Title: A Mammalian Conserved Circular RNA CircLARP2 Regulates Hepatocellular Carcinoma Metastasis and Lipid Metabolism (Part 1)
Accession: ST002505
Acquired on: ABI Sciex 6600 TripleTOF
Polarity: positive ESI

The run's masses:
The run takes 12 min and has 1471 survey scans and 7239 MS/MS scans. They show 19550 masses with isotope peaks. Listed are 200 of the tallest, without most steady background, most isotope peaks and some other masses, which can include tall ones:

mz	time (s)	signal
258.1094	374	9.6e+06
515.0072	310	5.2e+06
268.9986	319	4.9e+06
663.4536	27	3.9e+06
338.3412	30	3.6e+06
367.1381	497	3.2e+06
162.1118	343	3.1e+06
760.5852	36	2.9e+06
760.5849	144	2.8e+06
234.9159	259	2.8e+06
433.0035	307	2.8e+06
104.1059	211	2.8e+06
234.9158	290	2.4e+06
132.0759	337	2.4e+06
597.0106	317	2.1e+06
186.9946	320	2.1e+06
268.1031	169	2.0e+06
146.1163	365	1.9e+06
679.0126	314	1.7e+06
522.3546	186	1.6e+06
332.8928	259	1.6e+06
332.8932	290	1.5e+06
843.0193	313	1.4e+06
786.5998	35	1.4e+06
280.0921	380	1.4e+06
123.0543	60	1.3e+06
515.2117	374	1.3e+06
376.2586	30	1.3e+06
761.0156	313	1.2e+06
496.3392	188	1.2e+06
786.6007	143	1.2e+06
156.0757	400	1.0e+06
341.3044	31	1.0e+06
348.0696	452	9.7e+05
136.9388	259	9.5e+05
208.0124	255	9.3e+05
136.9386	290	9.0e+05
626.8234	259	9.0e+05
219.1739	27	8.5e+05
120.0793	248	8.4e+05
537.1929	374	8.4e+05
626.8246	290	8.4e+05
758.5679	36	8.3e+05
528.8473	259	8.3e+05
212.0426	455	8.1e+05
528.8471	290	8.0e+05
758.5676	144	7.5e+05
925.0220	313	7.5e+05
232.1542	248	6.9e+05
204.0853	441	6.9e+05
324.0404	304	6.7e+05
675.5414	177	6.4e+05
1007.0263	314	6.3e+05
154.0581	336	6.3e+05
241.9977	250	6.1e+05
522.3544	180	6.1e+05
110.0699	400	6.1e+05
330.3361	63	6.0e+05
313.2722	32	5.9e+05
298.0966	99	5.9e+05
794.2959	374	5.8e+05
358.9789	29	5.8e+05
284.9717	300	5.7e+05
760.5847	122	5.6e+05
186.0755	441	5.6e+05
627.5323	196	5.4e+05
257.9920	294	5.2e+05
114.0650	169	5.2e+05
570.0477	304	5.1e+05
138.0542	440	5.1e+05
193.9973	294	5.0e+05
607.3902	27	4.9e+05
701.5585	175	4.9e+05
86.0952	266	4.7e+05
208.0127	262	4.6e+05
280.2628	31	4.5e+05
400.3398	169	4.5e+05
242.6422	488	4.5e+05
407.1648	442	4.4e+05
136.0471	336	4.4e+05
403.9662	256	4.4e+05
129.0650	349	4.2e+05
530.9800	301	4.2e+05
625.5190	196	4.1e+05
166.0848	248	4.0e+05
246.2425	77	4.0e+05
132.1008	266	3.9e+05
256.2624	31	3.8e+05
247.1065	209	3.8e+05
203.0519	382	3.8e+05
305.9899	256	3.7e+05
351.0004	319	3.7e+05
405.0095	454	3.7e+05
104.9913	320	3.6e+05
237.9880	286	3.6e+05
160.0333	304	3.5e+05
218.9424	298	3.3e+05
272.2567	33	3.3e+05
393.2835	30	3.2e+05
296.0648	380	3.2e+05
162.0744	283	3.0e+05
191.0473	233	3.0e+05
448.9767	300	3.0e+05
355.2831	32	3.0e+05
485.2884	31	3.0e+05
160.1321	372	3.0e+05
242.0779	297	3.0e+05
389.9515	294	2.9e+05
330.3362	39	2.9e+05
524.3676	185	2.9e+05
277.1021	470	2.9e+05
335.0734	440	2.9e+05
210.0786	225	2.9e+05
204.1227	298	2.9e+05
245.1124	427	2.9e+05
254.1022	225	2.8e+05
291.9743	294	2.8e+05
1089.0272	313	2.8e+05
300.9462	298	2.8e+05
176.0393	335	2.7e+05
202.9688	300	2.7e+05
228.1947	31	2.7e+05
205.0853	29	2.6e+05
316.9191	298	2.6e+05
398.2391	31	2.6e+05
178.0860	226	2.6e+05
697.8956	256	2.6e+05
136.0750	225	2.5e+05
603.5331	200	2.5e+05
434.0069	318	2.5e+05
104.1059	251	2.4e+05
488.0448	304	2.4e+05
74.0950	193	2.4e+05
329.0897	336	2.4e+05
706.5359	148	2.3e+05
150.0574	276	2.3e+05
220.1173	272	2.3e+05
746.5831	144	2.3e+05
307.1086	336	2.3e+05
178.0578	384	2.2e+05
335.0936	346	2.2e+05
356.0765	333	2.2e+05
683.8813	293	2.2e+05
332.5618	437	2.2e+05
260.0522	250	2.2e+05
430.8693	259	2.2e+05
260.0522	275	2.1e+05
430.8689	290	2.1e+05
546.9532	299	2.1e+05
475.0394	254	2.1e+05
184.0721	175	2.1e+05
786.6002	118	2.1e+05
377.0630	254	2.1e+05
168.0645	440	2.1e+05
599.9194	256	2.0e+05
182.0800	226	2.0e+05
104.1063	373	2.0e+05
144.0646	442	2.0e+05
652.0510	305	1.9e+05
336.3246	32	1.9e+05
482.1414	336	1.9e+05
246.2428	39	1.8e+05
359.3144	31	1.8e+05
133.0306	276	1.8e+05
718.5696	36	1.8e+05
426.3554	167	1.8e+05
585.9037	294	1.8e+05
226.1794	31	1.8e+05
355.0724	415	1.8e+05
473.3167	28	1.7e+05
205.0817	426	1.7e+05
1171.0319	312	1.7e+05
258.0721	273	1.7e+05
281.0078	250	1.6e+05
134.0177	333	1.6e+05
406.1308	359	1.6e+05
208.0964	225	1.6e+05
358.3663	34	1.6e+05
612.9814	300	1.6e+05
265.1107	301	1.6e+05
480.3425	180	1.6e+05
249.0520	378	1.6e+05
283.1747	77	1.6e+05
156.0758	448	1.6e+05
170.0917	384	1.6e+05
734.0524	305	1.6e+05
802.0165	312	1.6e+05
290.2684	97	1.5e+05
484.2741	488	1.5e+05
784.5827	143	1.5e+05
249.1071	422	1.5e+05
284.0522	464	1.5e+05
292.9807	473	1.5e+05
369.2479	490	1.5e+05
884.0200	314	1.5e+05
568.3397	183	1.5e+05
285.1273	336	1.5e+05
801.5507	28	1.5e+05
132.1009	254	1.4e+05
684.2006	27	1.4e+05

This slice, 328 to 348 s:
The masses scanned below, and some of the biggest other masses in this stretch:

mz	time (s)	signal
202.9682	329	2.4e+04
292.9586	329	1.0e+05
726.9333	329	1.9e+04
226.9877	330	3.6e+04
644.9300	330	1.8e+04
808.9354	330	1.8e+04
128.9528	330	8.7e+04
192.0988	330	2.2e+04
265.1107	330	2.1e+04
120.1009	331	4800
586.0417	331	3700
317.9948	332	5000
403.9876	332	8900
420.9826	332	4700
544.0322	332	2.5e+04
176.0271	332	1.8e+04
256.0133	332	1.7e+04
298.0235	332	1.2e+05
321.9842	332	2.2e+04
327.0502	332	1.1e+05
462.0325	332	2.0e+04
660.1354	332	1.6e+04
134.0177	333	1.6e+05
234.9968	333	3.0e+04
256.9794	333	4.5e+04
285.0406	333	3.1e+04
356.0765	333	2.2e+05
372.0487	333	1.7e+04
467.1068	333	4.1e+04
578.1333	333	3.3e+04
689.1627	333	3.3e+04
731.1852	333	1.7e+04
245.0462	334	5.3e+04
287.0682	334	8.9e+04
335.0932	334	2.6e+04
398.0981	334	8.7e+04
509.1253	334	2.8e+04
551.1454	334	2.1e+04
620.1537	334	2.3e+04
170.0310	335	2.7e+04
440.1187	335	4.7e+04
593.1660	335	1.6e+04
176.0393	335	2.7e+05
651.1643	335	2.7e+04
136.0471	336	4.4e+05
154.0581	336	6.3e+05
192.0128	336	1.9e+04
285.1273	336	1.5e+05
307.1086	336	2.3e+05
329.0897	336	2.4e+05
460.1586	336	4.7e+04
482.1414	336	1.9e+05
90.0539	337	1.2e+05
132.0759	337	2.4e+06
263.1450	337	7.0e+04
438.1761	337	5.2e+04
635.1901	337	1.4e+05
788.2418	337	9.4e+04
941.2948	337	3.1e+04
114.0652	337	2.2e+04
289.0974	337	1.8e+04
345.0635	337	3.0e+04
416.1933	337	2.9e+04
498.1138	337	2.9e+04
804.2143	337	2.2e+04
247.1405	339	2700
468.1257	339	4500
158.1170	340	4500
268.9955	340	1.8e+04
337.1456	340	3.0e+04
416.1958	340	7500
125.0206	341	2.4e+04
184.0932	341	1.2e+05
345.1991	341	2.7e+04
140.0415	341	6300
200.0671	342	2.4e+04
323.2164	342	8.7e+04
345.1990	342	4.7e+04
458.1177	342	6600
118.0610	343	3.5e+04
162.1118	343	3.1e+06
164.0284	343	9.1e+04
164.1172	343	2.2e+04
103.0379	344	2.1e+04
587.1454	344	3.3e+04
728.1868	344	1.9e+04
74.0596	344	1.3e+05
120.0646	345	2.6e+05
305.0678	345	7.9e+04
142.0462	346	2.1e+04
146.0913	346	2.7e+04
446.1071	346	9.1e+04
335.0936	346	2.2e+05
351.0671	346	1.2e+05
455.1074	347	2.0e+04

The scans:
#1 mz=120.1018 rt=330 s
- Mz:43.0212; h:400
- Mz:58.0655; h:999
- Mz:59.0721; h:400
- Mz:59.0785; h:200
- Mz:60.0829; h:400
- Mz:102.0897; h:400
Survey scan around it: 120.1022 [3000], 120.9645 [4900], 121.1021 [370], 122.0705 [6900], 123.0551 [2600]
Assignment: Composition C5H14NO2+; not identified further. Estimated probability 1.00.
Possible structures for C5H13NO2 [M+H]+ (probability):
- 1-hydroxy-2-(trimethylazaniumyl)ethanolate, C[N+](C)(C)CC([O-])O: 0.18
- something else: 0.82
Peaks:
- 58.0655 = C3H8N+ loss of C2H6O2

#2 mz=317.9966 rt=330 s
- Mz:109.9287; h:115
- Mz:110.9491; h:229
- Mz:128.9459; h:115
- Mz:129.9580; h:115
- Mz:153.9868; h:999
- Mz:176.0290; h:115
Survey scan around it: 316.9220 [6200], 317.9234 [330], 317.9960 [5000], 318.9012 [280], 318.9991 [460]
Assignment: Likely inorganic or metal-containing ion. Estimated probability 0.65.

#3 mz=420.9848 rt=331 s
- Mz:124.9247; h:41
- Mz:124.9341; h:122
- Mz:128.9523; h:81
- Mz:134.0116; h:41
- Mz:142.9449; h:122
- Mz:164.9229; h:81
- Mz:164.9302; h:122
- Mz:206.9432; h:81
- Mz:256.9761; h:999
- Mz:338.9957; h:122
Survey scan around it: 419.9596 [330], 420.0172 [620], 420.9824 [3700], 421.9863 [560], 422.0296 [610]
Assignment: Likely inorganic or metal-containing ion. Estimated probability 0.65.

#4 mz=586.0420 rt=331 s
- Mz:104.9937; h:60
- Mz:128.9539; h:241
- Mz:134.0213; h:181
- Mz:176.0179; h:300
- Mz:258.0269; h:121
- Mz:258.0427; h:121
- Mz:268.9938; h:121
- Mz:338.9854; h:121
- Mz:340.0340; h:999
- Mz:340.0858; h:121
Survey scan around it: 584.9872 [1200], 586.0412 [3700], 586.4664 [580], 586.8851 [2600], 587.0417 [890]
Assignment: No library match. Formula: undetermined.

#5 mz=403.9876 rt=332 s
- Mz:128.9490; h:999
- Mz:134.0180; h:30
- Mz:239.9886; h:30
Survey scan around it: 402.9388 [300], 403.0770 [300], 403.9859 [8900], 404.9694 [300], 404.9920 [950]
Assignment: Likely inorganic or metal-containing ion. Estimated probability 0.80.

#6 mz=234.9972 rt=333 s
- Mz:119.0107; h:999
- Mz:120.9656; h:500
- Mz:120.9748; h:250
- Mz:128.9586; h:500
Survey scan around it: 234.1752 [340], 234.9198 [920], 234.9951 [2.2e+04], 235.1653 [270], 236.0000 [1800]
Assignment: Likely inorganic or metal-containing ion. Estimated probability 0.65.

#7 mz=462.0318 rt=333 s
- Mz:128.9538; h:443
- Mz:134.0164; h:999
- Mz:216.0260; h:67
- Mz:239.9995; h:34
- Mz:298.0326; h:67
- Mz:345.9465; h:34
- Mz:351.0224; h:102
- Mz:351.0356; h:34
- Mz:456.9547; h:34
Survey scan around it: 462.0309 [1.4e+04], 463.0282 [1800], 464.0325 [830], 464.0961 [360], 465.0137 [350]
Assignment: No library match. Candidate ion formulas, none certain: C14H19NNaO11P2+, score 0.35.

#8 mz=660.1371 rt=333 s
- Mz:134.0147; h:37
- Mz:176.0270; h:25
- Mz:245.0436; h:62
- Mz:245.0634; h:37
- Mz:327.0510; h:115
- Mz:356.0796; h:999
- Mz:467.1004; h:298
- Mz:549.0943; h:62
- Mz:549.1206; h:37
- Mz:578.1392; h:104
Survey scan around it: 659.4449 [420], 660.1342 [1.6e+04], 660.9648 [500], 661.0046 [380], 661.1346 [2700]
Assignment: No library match. Candidate ion formulas, none certain: C19H35NO22P+, score 0.23.

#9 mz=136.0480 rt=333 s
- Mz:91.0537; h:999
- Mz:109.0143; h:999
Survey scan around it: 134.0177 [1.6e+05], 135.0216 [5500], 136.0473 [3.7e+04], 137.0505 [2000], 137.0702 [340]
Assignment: Composition C4H7N3NaO+; not identified further. Another ion of the same compound would help confirm this. Much of the strong signal is not assigned to this ion.

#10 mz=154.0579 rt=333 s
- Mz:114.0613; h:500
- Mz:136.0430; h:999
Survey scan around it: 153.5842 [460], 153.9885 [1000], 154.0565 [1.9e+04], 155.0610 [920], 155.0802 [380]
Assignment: Composition C4H9N3NaO2+; not identified further. Another ion of the same compound would help confirm this. Much of the strong signal is not assigned to this ion.

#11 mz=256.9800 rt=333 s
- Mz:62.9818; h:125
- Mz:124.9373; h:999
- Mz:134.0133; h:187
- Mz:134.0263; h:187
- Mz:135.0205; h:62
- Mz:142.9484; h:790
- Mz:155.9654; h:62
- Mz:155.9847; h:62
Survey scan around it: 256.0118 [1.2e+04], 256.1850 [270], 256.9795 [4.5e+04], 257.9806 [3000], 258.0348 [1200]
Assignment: Likely inorganic or metal-containing ion. Estimated probability 0.80.

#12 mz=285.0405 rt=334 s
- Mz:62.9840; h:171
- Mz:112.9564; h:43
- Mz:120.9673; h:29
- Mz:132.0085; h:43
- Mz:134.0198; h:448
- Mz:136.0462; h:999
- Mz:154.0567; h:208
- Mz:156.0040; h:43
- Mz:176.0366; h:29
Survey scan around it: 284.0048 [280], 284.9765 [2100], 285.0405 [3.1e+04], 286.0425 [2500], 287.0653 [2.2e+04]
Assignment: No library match. Formula: undetermined.

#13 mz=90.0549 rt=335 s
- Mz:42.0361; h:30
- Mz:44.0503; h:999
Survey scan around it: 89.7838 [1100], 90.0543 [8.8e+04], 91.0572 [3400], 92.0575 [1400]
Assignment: C3H8NO2+; most likely C3H7NO2 as [M+H]+. No structure assigned. Estimated probability 0.99. Class: Carboxylic acids and derivatives.
Possible structures for C3H7NO2 [M+H]+ (probability):
- Alanine, CC(N)C(=O)O: 0.32
- Sarcosine, CNCC(=O)O: 0.12
- something else: 0.56
Peaks:
- 44.0503 = C2H6N+ loss of CH2O2

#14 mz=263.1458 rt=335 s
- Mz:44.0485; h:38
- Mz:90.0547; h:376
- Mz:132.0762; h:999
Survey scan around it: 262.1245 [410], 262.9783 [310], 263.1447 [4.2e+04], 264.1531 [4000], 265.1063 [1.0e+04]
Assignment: Appears at about the same time as scan 10, and the two masses fit one molecule, C4H9N3O2, as [M+Na]+ there and [2M+H]+ here. That would make the ion C8H19N6O4+.
Peaks:
- 132.0762 = C4H10N3O2+
- 90.0547 = C3H8NO2+

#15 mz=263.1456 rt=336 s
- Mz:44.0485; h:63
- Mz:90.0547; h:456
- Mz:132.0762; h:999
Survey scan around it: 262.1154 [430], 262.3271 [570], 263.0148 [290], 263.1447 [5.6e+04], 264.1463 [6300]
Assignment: Appears at about the same time as scan 10, and the two masses fit one molecule, C4H9N3O2, as [M+Na]+ there and [2M+H]+ here. The ion is then C8H19N6O4+.
Peaks:
- 132.0762 = C4H10N3O2+
- 90.0547 = C3H8NO2+
- 44.0485 = C2H6N+

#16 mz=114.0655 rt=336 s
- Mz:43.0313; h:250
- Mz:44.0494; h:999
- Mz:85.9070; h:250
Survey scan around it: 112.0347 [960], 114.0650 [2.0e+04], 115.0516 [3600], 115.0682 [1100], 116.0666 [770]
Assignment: Likely Creatinine, CN1CC(=O)NC1=N (C4H7N3O, [M+H]+). This scan alone may not settle the call. Estimated probability 0.74.
Possible structures for C4H7N3O [M+H]+ (probability):
- Creatinine, CN1CC(=O)NC1=N: 0.74
- something else: 0.26
Peaks:
- 44.0494 = C2H6N+ loss of C2H2N2O

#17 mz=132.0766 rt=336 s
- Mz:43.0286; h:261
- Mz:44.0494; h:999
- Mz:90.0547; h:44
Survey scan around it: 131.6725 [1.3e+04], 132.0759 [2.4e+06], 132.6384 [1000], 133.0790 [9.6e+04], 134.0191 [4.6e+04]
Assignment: Elutes with scan 10, and the two masses fit one molecule, C4H9N3O2, as [M+Na]+ there and [M+H]+ here. That would make the ion C4H10N3O2+.
Possible structures for C4H9N3O2 [M+H]+ (probability):
- Creatine, CN(CC(=O)O)C(=N)N: 0.14
- something else: 0.86
Peaks:
- 90.0547 = C3H8NO2+ loss of CH2N2
- 44.0494 = C2H6N+ loss of C2H4N2O2

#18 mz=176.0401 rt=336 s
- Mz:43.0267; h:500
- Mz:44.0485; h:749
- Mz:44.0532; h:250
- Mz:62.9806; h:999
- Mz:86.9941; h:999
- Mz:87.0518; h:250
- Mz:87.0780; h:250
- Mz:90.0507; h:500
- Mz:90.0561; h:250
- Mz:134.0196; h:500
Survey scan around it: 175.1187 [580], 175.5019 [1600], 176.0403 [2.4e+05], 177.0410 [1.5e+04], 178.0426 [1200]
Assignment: Appears at about the same time as scan 10, and together they fit one molecule, C4H9N3O2, as [M+Na]+ there and [M+2Na-H]+ here. From this scan alone: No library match. Formula: undetermined. By mass alone: 90.0561 C3H8NO2+.

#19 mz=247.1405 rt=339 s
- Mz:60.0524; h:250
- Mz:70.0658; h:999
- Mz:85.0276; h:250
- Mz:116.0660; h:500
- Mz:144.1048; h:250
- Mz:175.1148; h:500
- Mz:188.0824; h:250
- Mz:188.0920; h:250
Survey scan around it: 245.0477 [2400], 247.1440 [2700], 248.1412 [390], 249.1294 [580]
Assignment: Ion formula probably C9H19N4O4+. This scan alone may not settle the call. Much of the strong signal is not assigned to this ion.

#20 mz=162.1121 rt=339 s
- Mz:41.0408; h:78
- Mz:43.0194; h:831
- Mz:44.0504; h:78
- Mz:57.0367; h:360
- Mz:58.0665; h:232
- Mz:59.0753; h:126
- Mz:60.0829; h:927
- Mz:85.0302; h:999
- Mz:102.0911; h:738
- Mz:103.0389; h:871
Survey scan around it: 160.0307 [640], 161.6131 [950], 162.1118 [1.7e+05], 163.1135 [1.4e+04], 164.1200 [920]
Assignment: Composition C7H16NO3+; not identified further. This scan alone may not settle the call. Much of the strong signal is not assigned to this ion.

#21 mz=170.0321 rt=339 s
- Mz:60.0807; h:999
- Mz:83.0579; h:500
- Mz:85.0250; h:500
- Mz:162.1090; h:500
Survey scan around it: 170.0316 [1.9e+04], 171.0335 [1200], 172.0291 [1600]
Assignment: Comes out with scan 10, and the two masses fit one molecule, C4H9N3O2, as [M+Na]+ there and [M+K]+ here. So this ion is probably C4H9KN3O2+.

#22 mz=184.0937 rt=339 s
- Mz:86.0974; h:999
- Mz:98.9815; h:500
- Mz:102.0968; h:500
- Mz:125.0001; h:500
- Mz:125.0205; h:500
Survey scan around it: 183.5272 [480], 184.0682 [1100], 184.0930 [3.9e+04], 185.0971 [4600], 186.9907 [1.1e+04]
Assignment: C7H15NNaO3+; most likely C7H15NO3 as [M+Na]+. No structure assigned. Estimated probability 0.76. Class: Organonitrogen compounds. Another ion of the same compound would help confirm this.
Peaks:
- 125.0205 = C4H6NaO3+ loss of C3H9N
- 86.0974 = C5H12N+ loss of C2H3NaO3

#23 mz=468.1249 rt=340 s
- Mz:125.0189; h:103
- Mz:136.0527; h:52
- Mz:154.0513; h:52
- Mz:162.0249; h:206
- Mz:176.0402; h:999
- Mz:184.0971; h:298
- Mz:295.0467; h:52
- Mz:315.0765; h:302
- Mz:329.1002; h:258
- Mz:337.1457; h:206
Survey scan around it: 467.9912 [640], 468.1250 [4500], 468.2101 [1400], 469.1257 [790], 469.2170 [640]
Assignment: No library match. Candidate ion formulas, none certain: C20H26N3O6S2+, score 0.27.

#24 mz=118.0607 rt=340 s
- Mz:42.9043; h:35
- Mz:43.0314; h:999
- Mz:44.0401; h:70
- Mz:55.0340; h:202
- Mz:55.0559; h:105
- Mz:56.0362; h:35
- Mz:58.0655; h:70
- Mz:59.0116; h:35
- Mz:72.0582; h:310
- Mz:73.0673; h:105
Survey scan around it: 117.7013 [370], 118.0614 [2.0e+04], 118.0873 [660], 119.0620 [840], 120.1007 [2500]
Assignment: C3H8N3O2+; most likely C3H7N3O2 as [M+H]+. No structure assigned. Much of the strong signal is not assigned to this ion.

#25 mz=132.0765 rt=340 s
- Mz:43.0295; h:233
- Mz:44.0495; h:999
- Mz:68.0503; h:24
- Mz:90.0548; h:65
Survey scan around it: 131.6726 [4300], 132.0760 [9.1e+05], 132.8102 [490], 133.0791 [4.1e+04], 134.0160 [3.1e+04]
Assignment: Comes out with scan 10, and the two masses fit one molecule, C4H9N3O2, as [M+Na]+ there and [M+H]+ here. So this ion is probably C4H10N3O2+.
Possible structures for C4H9N3O2 [M+H]+ (probability):
- Creatine, CN(CC(=O)O)C(=N)N: 0.21
- something else: 0.79
Peaks:
- 90.0548 = C3H8NO2+ loss of CH2N2
- 44.0495 = C2H6N+ loss of C2H4N2O2

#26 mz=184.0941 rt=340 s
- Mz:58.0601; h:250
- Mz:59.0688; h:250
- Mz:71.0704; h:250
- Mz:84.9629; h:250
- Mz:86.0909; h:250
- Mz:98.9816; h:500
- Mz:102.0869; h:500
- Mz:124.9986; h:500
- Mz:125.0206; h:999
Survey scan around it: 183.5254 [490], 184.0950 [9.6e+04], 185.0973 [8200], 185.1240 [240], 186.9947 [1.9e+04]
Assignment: Composition C7H15NNaO3+; not identified further. Another ion of the same compound would help confirm this. Much of the strong signal is not assigned to this ion.

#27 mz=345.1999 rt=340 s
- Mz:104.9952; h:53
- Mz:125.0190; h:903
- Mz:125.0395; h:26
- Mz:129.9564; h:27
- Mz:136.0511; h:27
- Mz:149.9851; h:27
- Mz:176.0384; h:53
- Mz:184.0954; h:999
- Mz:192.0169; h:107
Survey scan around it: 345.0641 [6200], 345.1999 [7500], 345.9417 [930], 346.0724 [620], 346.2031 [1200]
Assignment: Comes out with scan 22, and the two masses fit one molecule, C7H15NO3, as [M+Na]+ there and [2M+Na]+ here. So this ion is probably C14H30N2NaO6+.

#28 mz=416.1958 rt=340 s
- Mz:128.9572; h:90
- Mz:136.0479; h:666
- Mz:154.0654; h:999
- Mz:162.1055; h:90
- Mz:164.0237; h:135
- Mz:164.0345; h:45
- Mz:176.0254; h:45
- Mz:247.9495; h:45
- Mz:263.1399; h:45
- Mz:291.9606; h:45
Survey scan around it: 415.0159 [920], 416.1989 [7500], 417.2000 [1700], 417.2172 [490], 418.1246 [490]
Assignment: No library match. Formula: undetermined.

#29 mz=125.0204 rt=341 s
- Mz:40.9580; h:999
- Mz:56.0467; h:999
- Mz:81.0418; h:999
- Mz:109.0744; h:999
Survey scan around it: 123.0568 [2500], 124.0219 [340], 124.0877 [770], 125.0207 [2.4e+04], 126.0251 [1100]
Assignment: Comes out with scan 22, which has this ion among its fragments, so it may be a piece broken off in the ion source. Without that clue: Composition C4H6NaO3+; not identified further. Another ion of the same compound would help confirm this. Much of the strong signal is not assigned to this ion.

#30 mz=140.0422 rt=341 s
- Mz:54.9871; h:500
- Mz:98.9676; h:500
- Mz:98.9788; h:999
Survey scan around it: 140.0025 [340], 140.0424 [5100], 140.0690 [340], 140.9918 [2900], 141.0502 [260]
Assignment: Elutes with scan 24, and together they fit one molecule, C3H7N3O2, as [M+H]+ there and [M+Na]+ here. So this ion is probably C3H7N3NaO2+.

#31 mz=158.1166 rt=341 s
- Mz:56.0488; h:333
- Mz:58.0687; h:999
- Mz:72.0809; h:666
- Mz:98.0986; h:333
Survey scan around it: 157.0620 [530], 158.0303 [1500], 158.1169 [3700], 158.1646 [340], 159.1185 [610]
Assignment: Ion formula probably C8H16NO2+.

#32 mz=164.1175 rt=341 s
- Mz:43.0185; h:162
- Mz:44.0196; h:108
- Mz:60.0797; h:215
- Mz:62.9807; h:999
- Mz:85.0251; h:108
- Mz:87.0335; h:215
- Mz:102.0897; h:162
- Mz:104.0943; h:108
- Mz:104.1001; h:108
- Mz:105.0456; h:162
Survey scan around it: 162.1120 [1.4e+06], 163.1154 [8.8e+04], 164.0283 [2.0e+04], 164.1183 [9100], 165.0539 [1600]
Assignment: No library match. Formula: undetermined. By mass alone: 60.0797 C3H10N+. The spectrum may be mixed.

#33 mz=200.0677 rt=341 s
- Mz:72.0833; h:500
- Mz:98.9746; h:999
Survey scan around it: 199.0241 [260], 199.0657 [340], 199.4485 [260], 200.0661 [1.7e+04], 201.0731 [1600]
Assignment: Comes out with scan 22, and the two masses fit one molecule, C7H15NO3, as [M+Na]+ there and [M+K]+ here. The ion is then C7H15KNO3+.

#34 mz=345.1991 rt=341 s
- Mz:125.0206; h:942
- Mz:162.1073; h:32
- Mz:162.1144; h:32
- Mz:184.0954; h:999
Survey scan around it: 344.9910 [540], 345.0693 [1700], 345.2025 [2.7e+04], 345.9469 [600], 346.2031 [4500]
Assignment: Composition C14H30N2NaO6+; not identified further. Another ion of the same compound would help confirm this. Estimated probability 0.98.

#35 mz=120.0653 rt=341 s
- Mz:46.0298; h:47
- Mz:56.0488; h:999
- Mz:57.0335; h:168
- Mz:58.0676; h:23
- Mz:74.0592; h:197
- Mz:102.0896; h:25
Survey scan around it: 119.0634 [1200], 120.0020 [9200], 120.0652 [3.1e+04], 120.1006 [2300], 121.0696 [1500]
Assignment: C4H9NO3, seen as [M+H]+. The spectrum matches threonine, CC(O)C(N)C(=O)O (MSI level 2). (Organic acids and derivatives / Carboxylic acids and derivatives).
Peaks:
- 74.0592 = C3H8NO+ loss of CH2O2
- 57.0335 = C3H5O+ loss of CH5NO2
- 56.0488 = C3H6N+ loss of CH2O2 + H2O
- 46.0298 = CH4NO+ loss of C3H6O2

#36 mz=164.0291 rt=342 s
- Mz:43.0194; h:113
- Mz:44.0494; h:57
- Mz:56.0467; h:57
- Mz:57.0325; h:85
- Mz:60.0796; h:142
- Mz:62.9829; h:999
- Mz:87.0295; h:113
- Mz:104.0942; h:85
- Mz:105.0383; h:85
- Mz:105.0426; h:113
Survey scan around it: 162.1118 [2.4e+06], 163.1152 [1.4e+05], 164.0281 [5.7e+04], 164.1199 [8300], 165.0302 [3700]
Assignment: Appears at about the same time as scan 35, and together they fit one molecule, C4H9NO3, as [M+H]+ there and [M+2Na-H]+ here. Without that clue: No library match. Formula: undetermined. By mass alone: 57.0325 C3H5O+.

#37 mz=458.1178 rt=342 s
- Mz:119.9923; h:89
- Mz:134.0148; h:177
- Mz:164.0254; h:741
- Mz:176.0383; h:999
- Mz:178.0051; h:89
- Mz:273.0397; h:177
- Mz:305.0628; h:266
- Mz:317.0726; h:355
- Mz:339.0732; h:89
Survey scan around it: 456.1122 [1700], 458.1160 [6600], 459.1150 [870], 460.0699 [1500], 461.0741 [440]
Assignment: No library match. Candidate ion formulas, none certain: C21H20N3O9+, score 0.14. Losses from the precursor: C12H20O10 to 134.0148.

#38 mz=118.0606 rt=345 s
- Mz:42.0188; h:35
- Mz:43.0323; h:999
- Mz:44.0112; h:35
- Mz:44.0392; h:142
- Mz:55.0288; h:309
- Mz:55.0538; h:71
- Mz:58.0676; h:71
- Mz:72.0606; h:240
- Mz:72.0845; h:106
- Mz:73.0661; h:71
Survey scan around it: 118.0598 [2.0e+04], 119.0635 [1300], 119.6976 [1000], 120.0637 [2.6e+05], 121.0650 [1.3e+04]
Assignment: C3H8N3O2+; most likely C3H7N3O2 as [M+H]+. No structure assigned. Much of the strong signal is not assigned to this ion.

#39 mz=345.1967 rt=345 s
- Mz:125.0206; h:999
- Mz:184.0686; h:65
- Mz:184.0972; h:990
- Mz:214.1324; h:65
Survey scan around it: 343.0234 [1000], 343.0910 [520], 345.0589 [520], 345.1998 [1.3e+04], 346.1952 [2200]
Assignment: Comes out with scan 22, and the two masses fit one molecule, C7H15NO3, as [M+Na]+ there and [2M+Na]+ here. That would make the ion C14H30N2NaO6+.
Peaks:
- 184.0972 = C9H14NO3+

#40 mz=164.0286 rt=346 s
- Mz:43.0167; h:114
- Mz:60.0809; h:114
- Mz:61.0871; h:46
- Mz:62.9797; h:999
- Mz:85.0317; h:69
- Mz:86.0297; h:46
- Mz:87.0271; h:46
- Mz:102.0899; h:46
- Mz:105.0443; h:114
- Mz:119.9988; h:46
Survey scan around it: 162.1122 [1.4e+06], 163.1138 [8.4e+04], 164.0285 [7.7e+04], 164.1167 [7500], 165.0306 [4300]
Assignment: Elutes with scan 35, and together they fit one molecule, C4H9NO3, as [M+H]+ there and [M+2Na-H]+ here. Without that clue: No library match. Formula: undetermined.

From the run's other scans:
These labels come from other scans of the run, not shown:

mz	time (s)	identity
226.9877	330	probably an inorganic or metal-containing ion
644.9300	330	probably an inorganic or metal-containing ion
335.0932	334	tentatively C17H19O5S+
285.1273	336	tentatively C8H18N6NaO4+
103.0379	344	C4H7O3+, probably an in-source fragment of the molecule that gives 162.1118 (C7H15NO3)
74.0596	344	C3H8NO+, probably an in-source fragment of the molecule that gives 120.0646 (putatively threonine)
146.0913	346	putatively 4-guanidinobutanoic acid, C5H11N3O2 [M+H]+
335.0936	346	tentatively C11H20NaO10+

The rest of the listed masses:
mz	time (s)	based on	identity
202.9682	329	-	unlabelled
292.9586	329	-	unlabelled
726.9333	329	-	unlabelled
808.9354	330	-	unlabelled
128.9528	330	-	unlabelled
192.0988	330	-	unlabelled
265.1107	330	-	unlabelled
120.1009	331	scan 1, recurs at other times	C5H14NO2+ (perhaps background, or a peak's tail)
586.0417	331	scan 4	unlabelled
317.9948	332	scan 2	probably an inorganic or metal-containing ion
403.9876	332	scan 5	probably an inorganic or metal-containing ion
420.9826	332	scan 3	probably an inorganic or metal-containing ion
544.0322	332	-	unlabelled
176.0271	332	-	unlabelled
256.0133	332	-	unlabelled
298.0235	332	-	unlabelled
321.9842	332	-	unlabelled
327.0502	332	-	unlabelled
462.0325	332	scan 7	unlabelled
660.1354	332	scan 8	unlabelled
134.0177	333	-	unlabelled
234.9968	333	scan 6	probably an inorganic or metal-containing ion
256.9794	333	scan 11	probably an inorganic or metal-containing ion
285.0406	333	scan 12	unlabelled
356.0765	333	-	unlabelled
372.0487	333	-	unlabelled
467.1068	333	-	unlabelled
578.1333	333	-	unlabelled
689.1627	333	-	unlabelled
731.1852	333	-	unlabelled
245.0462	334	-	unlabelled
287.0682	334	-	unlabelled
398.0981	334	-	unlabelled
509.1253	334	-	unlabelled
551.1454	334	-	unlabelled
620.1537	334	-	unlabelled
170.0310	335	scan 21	probably C4H9KN3O2+ (the spectrum may be mixed)
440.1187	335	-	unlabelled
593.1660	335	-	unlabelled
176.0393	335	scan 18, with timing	probably [M+2Na-H]+ of the molecule that gives 132.0759 (C4H9N3O2)
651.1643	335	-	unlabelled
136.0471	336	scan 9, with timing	probably [M+Na]+ of the molecule that gives 114.0652 (likely Creatinine)
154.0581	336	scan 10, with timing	probably [M+Na]+ of the molecule that gives 132.0759 (C4H9N3O2)
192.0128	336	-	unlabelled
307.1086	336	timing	probably [M+2Na-H]+ of the molecule that gives 285.1273 (tentatively C8H18N6O4)
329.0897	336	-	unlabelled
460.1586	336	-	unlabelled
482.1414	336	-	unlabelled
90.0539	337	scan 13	probably C3H7NO2 [M+H]+
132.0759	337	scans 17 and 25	probably C4H9N3O2 [M+H]+
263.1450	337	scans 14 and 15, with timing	probably [2M+H]+ of the molecule that gives 132.0759 (C4H9N3O2)
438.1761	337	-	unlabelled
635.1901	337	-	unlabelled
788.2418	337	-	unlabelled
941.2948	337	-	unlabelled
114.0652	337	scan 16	likely Creatinine, C4H7N3O [M+H]+
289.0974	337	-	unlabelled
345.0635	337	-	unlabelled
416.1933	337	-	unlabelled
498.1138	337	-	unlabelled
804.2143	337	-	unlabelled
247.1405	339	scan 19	tentatively C9H19N4O4+ (the spectrum may be mixed)
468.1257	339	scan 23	unlabelled
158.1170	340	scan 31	tentatively C8H16NO2+
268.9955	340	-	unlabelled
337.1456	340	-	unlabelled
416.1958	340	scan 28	unlabelled
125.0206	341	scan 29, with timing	C4H6NaO3+, probably an in-source fragment of the molecule that gives 184.0932 (C7H15NO3)
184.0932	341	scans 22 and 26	probably C7H15NO3 [M+Na]+
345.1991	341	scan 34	probably C14H30N2NaO6+
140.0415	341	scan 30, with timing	probably [M+Na]+ of the molecule that gives 118.0610 (C3H7N3O2)
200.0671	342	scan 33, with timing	probably [M+K]+ of the molecule that gives 184.0932 (C7H15NO3)
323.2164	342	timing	probably [2M+H]+ of the molecule that gives 184.0932 (C7H15NO3)
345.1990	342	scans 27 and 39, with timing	probably [2M+Na]+ of the molecule that gives 184.0932 (C7H15NO3)
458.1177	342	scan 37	unlabelled
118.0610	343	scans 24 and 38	probably C3H7N3O2 [M+H]+ (the spectrum may be mixed)
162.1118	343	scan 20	probably C7H16NO3+ (the spectrum may be mixed), which with 103.0379 fits [M+H]+ of C7H15NO3
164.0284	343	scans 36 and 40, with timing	probably [M+2Na-H]+ of the molecule that gives 120.0646 (putatively threonine)
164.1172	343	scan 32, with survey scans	probably an isotope peak of 162.1118
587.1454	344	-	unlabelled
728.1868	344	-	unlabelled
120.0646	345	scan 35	putatively threonine, C4H9NO3 [M+H]+
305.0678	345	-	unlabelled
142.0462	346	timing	probably [M+Na]+ of the molecule that gives 120.0646 (putatively threonine)
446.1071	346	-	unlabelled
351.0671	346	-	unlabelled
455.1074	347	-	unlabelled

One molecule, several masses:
- At 336 s, 2 masses probably come from one molecule, C8H18N6O4: 285.1273 [M+Na]+ and 307.1086 [M+2Na-H]+.
- At 337 s, 4 masses probably come from one molecule, C4H9N3O2: 132.0759 [M+H]+, 154.0581 [M+Na]+, 176.0393 [M+2Na-H]+ and 263.1450 [2M+H]+.
- At 337 s, 2 masses probably come from one molecule, likely Creatinine (C4H7N3O): 114.0652 [M+H]+ and 136.0471 [M+Na]+.
- At 341 s, 5 masses probably come from one molecule, C7H15NO3: 184.0932 [M+Na]+, 200.0671 [M+K]+, 323.2164 [2M+H]+, 345.1990 [2M+Na]+ and 125.0206 fragment.
- At 343 s, 2 masses probably come from one molecule, C3H7N3O2: 118.0610 [M+H]+ and 140.0415 [M+Na]+.
- At 343 s, 2 masses probably come from one molecule, C7H15NO3: 162.1118 [M+H]+ and 103.0379 fragment.
- At 345 s, 4 masses probably come from one molecule, putatively threonine (C4H9NO3): 120.0646 [M+H]+, 142.0462 [M+Na]+, 164.0284 [M+2Na-H]+ and 74.0596 fragment.